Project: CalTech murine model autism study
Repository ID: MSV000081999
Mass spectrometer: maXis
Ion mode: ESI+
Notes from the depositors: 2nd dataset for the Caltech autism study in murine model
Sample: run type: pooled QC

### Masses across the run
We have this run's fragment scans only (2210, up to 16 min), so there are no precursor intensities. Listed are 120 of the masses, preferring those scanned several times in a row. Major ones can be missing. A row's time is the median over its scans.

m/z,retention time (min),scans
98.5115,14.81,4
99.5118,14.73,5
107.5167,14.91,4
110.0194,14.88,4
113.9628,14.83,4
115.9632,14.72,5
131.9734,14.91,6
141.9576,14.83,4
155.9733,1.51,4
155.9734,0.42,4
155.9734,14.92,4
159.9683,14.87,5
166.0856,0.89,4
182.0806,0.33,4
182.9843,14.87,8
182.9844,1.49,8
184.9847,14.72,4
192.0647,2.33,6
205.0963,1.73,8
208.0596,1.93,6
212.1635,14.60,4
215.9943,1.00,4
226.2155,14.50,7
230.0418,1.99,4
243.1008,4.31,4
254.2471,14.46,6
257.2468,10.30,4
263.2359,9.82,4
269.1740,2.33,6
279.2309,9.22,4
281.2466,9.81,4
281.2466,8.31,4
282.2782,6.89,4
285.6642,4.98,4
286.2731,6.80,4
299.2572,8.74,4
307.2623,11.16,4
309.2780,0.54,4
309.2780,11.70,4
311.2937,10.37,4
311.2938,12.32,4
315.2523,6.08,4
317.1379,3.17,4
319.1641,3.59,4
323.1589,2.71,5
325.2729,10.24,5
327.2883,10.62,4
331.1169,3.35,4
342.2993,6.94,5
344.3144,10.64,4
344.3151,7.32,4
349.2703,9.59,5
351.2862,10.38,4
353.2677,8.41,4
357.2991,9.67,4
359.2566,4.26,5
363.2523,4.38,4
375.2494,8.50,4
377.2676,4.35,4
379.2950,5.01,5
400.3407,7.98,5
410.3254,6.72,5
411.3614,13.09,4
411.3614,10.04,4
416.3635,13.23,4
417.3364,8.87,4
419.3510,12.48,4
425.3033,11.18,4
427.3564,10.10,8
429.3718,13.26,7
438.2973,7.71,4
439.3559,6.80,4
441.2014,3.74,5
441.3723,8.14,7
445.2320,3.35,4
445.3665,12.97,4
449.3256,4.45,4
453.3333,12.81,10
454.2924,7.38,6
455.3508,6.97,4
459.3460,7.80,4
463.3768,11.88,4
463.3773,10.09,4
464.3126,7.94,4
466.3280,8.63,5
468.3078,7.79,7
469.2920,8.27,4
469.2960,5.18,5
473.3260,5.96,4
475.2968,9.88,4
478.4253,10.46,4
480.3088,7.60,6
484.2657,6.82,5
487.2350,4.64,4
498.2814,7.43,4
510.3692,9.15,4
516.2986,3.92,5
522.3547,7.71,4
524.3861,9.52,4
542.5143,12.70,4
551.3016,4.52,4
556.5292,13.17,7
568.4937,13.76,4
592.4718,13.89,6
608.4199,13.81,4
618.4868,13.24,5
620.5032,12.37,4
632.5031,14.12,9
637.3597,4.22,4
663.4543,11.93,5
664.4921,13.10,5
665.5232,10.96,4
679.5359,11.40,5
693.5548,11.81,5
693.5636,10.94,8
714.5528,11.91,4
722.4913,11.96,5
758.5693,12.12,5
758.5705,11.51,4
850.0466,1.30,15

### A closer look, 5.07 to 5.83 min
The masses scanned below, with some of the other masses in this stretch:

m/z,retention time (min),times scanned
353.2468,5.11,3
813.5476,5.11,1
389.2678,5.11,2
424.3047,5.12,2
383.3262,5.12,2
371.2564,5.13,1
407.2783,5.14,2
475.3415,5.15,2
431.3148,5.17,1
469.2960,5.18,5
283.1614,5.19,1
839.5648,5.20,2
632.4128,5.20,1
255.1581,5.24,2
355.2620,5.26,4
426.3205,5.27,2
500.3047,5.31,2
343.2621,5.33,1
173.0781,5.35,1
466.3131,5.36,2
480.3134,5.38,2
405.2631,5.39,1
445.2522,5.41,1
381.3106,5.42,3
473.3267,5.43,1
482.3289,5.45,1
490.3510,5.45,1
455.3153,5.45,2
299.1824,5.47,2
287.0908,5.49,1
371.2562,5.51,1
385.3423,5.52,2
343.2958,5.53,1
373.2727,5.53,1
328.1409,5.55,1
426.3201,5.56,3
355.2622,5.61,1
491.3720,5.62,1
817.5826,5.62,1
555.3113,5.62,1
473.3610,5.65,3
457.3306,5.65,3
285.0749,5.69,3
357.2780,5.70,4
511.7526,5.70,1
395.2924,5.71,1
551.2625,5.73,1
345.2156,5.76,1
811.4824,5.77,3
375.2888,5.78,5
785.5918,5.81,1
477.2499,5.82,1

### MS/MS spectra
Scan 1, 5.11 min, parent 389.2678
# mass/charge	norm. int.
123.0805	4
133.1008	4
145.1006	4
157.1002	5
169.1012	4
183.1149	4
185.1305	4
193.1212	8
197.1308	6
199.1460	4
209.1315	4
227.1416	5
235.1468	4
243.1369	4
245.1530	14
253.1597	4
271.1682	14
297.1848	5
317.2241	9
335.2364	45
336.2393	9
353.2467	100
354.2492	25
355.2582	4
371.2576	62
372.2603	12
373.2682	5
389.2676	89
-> Composition C24H37O4+; not identified further. Estimated probability 1.00. Likely class: Steroids and steroid derivatives.

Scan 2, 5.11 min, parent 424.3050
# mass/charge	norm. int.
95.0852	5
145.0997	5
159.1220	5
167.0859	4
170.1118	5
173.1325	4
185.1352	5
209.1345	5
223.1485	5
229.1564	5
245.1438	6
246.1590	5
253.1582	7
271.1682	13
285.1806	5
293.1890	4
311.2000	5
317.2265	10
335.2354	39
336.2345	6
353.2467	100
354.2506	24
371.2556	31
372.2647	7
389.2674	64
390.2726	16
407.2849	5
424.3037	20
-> Losses from the precursor: H2O + NH3 to 389.2674. [M+NH4]+ of C24H38O5; best candidate, uncertain: 7-Ketodeoxycholic acid, CC(CCC(=O)O)C1CCC2C3C(=O)CC4CC(O)CCC4(C)C3CC(O)C12C. Estimated probability 0.63. Likely class: Steroids and steroid derivatives.
Ranked candidates for C24H38O5 [M+NH4]+:
7-Ketodeoxycholic acid, CC(CCC(=O)O)C1CCC2C3C(=O)CC4CC(O)CCC4(C)C3CC(O)C12C: 63%
none of these: 37%

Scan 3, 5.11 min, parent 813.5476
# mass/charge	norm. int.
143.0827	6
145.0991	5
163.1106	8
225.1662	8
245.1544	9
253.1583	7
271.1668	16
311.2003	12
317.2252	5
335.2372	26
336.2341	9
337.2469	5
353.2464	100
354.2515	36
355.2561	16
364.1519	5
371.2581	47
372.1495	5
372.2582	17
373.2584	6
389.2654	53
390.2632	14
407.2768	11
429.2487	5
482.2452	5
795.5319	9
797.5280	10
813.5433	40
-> Comes out with scan 2, and the two masses fit one molecule, C24H38O5, as [M+NH4]+ there and [2M+H]+ here. That would make the ion C48H77O10+.

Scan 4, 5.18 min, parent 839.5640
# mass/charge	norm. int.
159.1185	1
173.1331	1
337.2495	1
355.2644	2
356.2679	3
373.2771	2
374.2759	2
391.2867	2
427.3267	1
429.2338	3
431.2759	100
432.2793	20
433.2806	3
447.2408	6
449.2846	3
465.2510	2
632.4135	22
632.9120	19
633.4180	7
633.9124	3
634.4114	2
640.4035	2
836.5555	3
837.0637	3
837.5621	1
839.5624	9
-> Best ion formula, uncertain: C48H80NaO10+. Another ion of the same compound would help confirm this. Estimated probability 0.68.

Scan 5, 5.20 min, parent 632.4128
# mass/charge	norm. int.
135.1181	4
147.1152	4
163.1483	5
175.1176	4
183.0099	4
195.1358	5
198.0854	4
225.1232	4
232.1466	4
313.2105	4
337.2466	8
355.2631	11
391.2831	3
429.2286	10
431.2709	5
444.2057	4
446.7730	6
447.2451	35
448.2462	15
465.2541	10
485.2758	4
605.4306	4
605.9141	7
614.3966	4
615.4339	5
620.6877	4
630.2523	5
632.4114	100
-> By mass alone: 163.1483 C12H19+.

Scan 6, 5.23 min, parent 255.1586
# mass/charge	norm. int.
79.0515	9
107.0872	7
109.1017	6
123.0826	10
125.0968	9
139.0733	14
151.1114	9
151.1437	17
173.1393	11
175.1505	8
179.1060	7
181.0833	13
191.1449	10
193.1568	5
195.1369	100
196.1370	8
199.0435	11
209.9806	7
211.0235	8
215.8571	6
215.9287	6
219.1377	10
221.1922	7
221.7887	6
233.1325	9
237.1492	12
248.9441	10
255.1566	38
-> Losses from the precursor: 2 H2O to 219.1377, C2H4O2 to 195.1369. Best ion formula, uncertain: C14H23O4+. Estimated probability 0.84.

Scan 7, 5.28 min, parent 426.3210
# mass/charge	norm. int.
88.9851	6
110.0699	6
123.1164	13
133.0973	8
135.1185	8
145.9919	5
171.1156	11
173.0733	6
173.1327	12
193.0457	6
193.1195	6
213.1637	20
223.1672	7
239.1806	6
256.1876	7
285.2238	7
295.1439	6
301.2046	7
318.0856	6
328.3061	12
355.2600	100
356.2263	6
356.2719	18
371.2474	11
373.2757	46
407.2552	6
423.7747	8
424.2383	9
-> Fragments: 355.2600 C24H35O2+, 213.1637 C16H21+, 123.1164 C9H15+. [M+NH4]+ of C24H40O5; a weak lead is cholic acid, CC(CCC(=O)O)C1CCC2C3C(O)CC4CC(O)CCC4(C)C3CC(O)C12C or something close to it. Estimated probability 0.69. Likely class: Steroids and steroid derivatives.
Ranked candidates for C24H40O5 [M+NH4]+:
cholic acid, CC(CCC(=O)O)C1CCC2C3C(O)CC4CC(O)CCC4(C)C3CC(O)C12C: 10%
1,3,12-Trihydroxycholan-24-oic acid, CC(CCC(=O)O)C1CCC2C3CCC4CC(O)CC(O)C4(C)C3CC(O)C12C: 6%
avicholic acid, CC(CCC(=O)O)C1C(O)CC2C3C(O)CC4CC(O)CCC4(C)C3CCC21C: 5%
1beta,3alpha,7alpha-Trihydroxy-5beta-cholan-24-oic Acid, CC(CCC(=O)O)C1CCC2C3C(O)CC4CC(O)CC(O)C4(C)C3CCC12C: 4%
CC(CCC(=O)O)C1CC(O)C2C3CCC4CC(O)CCC4(C)C3C(O)CC12C: 3%
none of these: 72%

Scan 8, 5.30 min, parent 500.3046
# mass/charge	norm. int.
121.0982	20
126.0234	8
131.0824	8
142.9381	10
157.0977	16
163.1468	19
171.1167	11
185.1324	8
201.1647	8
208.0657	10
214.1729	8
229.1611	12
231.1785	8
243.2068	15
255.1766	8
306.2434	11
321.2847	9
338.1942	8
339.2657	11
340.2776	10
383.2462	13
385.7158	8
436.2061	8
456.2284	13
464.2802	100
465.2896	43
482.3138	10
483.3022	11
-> Fragments: 464.2802 C26H42NO4S+, 163.1468 C12H19+. Best ion formula, uncertain: C26H46NO6S+. Estimated probability 0.86. Likely class: Steroids and steroid derivatives.
Ranked candidates for C26H45NO6S [M+H]+:
Taurodeoxycholic acid, CC(CCC(=O)NCCS(=O)(=O)O)C1CCC2C3CCC4CC(O)CCC4(C)C3CC(O)C12C: 10%
CC(CCC(=O)NCCS(=O)(=O)O)C1CCC2C3C(O)CC4C(O)CCCC4(C)C3CCC12C: 5%
CC(CCC(=O)NCCS(=O)(=O)O)C1CCC2C1C(C)CC1C2C(O)CC2CC(O)CCC21C: 5%
none of these: 80%

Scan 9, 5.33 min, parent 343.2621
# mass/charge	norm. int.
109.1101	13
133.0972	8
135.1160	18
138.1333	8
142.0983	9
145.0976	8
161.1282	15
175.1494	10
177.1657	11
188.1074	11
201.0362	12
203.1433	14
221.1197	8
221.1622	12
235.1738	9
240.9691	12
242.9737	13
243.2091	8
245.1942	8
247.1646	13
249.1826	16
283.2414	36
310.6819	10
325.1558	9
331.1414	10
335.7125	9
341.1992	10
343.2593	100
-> Losses from the precursor: C2H4O2 to 283.2414. By mass alone: 135.1160 C10H15+.

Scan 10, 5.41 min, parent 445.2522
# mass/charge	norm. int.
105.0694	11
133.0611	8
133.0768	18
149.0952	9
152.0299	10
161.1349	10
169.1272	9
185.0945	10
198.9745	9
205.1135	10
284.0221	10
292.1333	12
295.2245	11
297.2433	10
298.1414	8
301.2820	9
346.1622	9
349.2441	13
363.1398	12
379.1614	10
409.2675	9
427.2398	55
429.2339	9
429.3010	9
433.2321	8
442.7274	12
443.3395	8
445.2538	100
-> Losses from the precursor: H2O to 427.2398. Best ion formula, uncertain: C24H38NaO6+. Another ion of the same compound would help confirm this.

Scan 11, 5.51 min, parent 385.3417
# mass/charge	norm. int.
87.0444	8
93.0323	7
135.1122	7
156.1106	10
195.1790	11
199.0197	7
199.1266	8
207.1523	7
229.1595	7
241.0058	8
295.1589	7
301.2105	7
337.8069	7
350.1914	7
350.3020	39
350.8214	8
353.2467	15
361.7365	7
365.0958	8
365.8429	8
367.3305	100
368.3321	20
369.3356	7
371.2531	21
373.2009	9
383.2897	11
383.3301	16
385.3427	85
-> Composition C22H45N2O3+; not identified further. Estimated probability 0.90.

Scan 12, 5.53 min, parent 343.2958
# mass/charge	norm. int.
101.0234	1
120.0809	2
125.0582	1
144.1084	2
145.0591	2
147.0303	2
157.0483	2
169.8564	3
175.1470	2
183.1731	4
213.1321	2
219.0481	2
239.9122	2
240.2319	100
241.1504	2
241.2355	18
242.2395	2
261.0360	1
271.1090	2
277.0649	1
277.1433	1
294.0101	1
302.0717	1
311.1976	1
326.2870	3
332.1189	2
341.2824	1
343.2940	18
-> Composition C19H39N2O3+; not identified further. Estimated probability 1.00. Likely class: Carboxylic acids and derivatives.

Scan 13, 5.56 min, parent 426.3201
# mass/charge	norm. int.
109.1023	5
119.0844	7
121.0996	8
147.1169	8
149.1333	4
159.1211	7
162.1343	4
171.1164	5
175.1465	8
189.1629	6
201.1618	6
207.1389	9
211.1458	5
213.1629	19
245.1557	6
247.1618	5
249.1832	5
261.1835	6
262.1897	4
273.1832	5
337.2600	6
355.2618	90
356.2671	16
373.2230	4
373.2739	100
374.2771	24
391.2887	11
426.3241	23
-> Fragment formulas: 373.2739 C24H37O3+, 355.2618 C24H35O2+, 213.1629 C16H21+, 171.1164 C13H15+, 147.1169 C11H15+, 119.0844 C9H11+. Tentative: cholic acid (C24H40O5, [M+NH4]+), C12(C)C(O)CC3C(C(O)CC4CC(O)CCC43C)C1CCC2C(C)CCC(=O)O, or a close isomer. Compound class: Steroids and steroid derivatives.

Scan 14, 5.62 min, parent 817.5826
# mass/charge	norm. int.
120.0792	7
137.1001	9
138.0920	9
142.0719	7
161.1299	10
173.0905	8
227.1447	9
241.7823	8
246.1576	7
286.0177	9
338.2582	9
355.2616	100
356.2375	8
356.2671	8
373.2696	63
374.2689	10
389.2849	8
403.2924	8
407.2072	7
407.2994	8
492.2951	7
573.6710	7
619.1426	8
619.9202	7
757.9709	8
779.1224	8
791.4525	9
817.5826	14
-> Appears at about the same time as scan 13, and the two masses fit one molecule, C24H40O5, as [M+NH4]+ there and [2M+H]+ here. The ion is then C48H81O10+.

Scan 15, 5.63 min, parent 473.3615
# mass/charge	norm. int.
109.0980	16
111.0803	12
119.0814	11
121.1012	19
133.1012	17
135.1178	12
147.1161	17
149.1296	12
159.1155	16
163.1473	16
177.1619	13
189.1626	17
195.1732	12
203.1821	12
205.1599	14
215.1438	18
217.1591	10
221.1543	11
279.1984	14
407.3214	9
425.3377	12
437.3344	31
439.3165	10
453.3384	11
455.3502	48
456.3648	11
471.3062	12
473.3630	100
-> Losses from the precursor: H2O to 455.3502. Composition C30H49O4+; not identified further.

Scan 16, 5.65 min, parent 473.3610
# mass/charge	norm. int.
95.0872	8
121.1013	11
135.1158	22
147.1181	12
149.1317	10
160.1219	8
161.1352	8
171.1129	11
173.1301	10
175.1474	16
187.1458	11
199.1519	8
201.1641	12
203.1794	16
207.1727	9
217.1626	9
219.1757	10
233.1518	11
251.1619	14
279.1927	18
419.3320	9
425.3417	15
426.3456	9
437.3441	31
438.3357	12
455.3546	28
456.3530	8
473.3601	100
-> Composition C30H49O4+; not identified further.

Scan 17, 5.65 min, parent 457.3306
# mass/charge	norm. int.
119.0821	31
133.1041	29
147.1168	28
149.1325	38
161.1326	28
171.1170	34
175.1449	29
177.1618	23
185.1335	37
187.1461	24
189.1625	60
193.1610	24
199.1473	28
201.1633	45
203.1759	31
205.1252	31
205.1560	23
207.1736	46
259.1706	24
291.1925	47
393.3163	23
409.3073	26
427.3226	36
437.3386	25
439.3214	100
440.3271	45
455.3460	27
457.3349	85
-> By mass alone: 149.1325 C11H17+, 147.1168 C11H15+.

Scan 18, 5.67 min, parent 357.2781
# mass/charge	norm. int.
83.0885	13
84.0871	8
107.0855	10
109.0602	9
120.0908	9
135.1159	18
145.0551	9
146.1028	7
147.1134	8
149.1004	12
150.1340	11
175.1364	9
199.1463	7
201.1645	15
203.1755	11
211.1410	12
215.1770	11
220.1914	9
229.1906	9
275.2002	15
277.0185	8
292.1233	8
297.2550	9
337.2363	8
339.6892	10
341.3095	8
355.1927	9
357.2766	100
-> Assigned ions: 275.2002 C18H27O2+, 135.1159 C10H15+. Best ion formula, uncertain: C24H37O2+.

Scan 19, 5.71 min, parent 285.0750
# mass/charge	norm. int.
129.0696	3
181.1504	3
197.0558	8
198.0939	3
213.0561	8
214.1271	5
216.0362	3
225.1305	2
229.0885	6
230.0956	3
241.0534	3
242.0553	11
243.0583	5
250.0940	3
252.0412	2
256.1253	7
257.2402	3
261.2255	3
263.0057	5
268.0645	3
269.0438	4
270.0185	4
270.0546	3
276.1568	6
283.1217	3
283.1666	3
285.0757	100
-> Composition C16H13O5+; not identified further.

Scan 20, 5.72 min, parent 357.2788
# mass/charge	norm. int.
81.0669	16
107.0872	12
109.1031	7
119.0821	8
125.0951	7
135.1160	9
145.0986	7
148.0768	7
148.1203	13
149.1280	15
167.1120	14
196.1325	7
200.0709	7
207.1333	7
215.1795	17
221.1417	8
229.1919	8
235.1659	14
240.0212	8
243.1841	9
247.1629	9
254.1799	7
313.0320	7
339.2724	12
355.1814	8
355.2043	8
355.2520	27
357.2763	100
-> Composition C24H37O2+; not identified further. This scan alone may not settle the call.

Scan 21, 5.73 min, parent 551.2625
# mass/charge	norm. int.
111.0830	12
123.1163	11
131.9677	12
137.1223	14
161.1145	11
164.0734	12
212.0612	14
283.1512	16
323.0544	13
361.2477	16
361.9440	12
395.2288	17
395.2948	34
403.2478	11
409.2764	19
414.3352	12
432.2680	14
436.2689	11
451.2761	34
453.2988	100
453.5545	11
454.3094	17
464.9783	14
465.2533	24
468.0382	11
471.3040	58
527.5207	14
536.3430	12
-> Losses from the precursor: SO3 to 471.3040. Best ion formula, uncertain: C27H44NaO8S+.

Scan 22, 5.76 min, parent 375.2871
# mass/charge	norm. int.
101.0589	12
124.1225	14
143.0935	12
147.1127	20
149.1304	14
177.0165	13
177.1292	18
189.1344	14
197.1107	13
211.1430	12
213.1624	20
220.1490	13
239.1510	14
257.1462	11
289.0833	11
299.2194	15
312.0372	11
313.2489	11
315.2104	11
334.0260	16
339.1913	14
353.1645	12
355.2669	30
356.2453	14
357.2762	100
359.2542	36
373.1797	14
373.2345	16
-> Losses from the precursor: H2O to 357.2762. Best ion formula, uncertain: C24H39O3+. Much of the strong signal is not assigned to this ion.

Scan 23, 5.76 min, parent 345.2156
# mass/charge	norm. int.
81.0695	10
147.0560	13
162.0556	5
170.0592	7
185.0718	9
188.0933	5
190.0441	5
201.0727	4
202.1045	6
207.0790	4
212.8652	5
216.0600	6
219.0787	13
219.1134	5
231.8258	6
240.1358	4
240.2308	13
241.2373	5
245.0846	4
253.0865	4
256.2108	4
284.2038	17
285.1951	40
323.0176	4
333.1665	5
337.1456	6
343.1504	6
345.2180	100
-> Losses from the precursor: C2H4O2 to 285.1951. By mass alone: 81.0695 C6H9+.

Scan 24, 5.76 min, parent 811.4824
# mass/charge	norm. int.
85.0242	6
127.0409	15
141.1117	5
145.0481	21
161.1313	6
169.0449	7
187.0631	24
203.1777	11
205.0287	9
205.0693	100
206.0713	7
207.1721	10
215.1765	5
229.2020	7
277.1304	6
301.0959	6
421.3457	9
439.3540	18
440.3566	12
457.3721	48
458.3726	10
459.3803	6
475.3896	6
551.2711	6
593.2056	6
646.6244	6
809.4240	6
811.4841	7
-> Best ion formula, uncertain: C43H71O14+. Estimated probability 0.87.

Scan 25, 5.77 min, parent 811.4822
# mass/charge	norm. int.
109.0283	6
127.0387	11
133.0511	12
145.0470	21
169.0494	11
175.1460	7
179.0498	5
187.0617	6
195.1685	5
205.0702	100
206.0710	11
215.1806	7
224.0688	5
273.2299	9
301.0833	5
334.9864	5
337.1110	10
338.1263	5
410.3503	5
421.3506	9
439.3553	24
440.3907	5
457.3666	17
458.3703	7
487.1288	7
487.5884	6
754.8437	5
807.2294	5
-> Best ion formula, uncertain: C43H71O14+. Estimated probability 0.89.

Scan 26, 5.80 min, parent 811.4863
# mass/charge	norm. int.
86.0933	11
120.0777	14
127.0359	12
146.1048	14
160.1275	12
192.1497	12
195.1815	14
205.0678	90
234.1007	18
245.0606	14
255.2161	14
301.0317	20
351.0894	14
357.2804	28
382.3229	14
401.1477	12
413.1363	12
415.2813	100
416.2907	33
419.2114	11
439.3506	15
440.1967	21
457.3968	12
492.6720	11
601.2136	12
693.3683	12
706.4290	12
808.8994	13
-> Best ion formula, uncertain: C43H71O14+. This scan alone may not settle the call.

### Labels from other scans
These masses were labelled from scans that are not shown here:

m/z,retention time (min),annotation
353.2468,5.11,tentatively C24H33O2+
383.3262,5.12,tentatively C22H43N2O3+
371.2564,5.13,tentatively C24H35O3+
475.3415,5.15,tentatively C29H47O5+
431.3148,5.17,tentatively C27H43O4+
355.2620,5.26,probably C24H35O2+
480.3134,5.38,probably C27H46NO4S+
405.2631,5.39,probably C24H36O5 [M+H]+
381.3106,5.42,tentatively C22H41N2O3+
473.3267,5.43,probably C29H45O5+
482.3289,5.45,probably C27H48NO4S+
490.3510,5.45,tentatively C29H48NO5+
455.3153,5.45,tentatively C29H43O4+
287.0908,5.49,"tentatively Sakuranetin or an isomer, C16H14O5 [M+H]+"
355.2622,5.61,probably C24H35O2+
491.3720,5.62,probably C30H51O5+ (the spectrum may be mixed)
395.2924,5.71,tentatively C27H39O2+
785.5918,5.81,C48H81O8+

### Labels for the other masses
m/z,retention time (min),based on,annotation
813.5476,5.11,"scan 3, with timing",probably [2M+H]+ of the molecule that gives 424.3047 (tentatively 7-Ketodeoxycholic acid)
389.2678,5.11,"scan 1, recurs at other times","C24H37O4+ (perhaps background, or a peak's tail)"
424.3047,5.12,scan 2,"tentatively 7-Ketodeoxycholic acid, C24H38O5 [M+NH4]+"
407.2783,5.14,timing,probably [M+H]+ of the molecule that gives 424.3047 (tentatively 7-Ketodeoxycholic acid)
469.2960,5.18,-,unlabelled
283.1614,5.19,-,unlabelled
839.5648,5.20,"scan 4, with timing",probably [2M+Na]+ of the molecule that gives 426.3205 (tentatively cholic acid or an isomer)
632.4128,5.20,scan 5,unlabelled
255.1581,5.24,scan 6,tentatively C14H23O4+
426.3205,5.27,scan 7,"tentatively cholic acid or an isomer, C24H40O5 [M+NH4]+"
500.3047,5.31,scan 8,tentatively C26H46NO6S+
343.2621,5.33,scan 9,unlabelled
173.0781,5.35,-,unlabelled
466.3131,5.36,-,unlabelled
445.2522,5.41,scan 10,tentatively C24H38NaO6+
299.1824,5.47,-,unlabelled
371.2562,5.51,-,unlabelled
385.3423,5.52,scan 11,C22H45N2O3+
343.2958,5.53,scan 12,C19H39N2O3+
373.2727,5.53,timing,probably [M+H-2H2O]+ of the molecule that gives 426.3201 (tentatively cholic acid or an isomer)
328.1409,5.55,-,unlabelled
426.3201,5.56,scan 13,"tentatively cholic acid or an isomer, C24H40O5 [M+NH4]+"
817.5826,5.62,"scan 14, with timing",probably [2M+H]+ of the molecule that gives 426.3201 (tentatively cholic acid or an isomer)
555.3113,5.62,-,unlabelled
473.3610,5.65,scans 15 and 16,probably C30H49O4+
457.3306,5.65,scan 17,unlabelled
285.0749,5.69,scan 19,probably C16H13O5+
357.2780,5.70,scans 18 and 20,tentatively C24H37O2+
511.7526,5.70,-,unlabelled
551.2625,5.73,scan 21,tentatively C27H44NaO8S+
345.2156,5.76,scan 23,unlabelled
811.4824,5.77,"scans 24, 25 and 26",tentatively C43H71O14+
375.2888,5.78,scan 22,tentatively C24H39O3+ (the spectrum may be mixed)
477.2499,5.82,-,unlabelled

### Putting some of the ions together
- At 5.12 min, 3 masses probably come from one molecule, tentatively 7-Ketodeoxycholic acid (C24H38O5): 424.3047 [M+NH4]+, 407.2783 [M+H]+ and 813.5476 [2M+H]+.
- At 5.27 min, 2 masses probably come from one molecule, tentatively cholic acid or an isomer (C24H40O5): 426.3205 [M+NH4]+ and 839.5648 [2M+Na]+.
- At 5.56 min, 3 masses probably come from one molecule, tentatively cholic acid or an isomer (C24H40O5): 426.3201 [M+NH4]+, 373.2727 [M+H-2H2O]+ and 817.5826 [2M+H]+.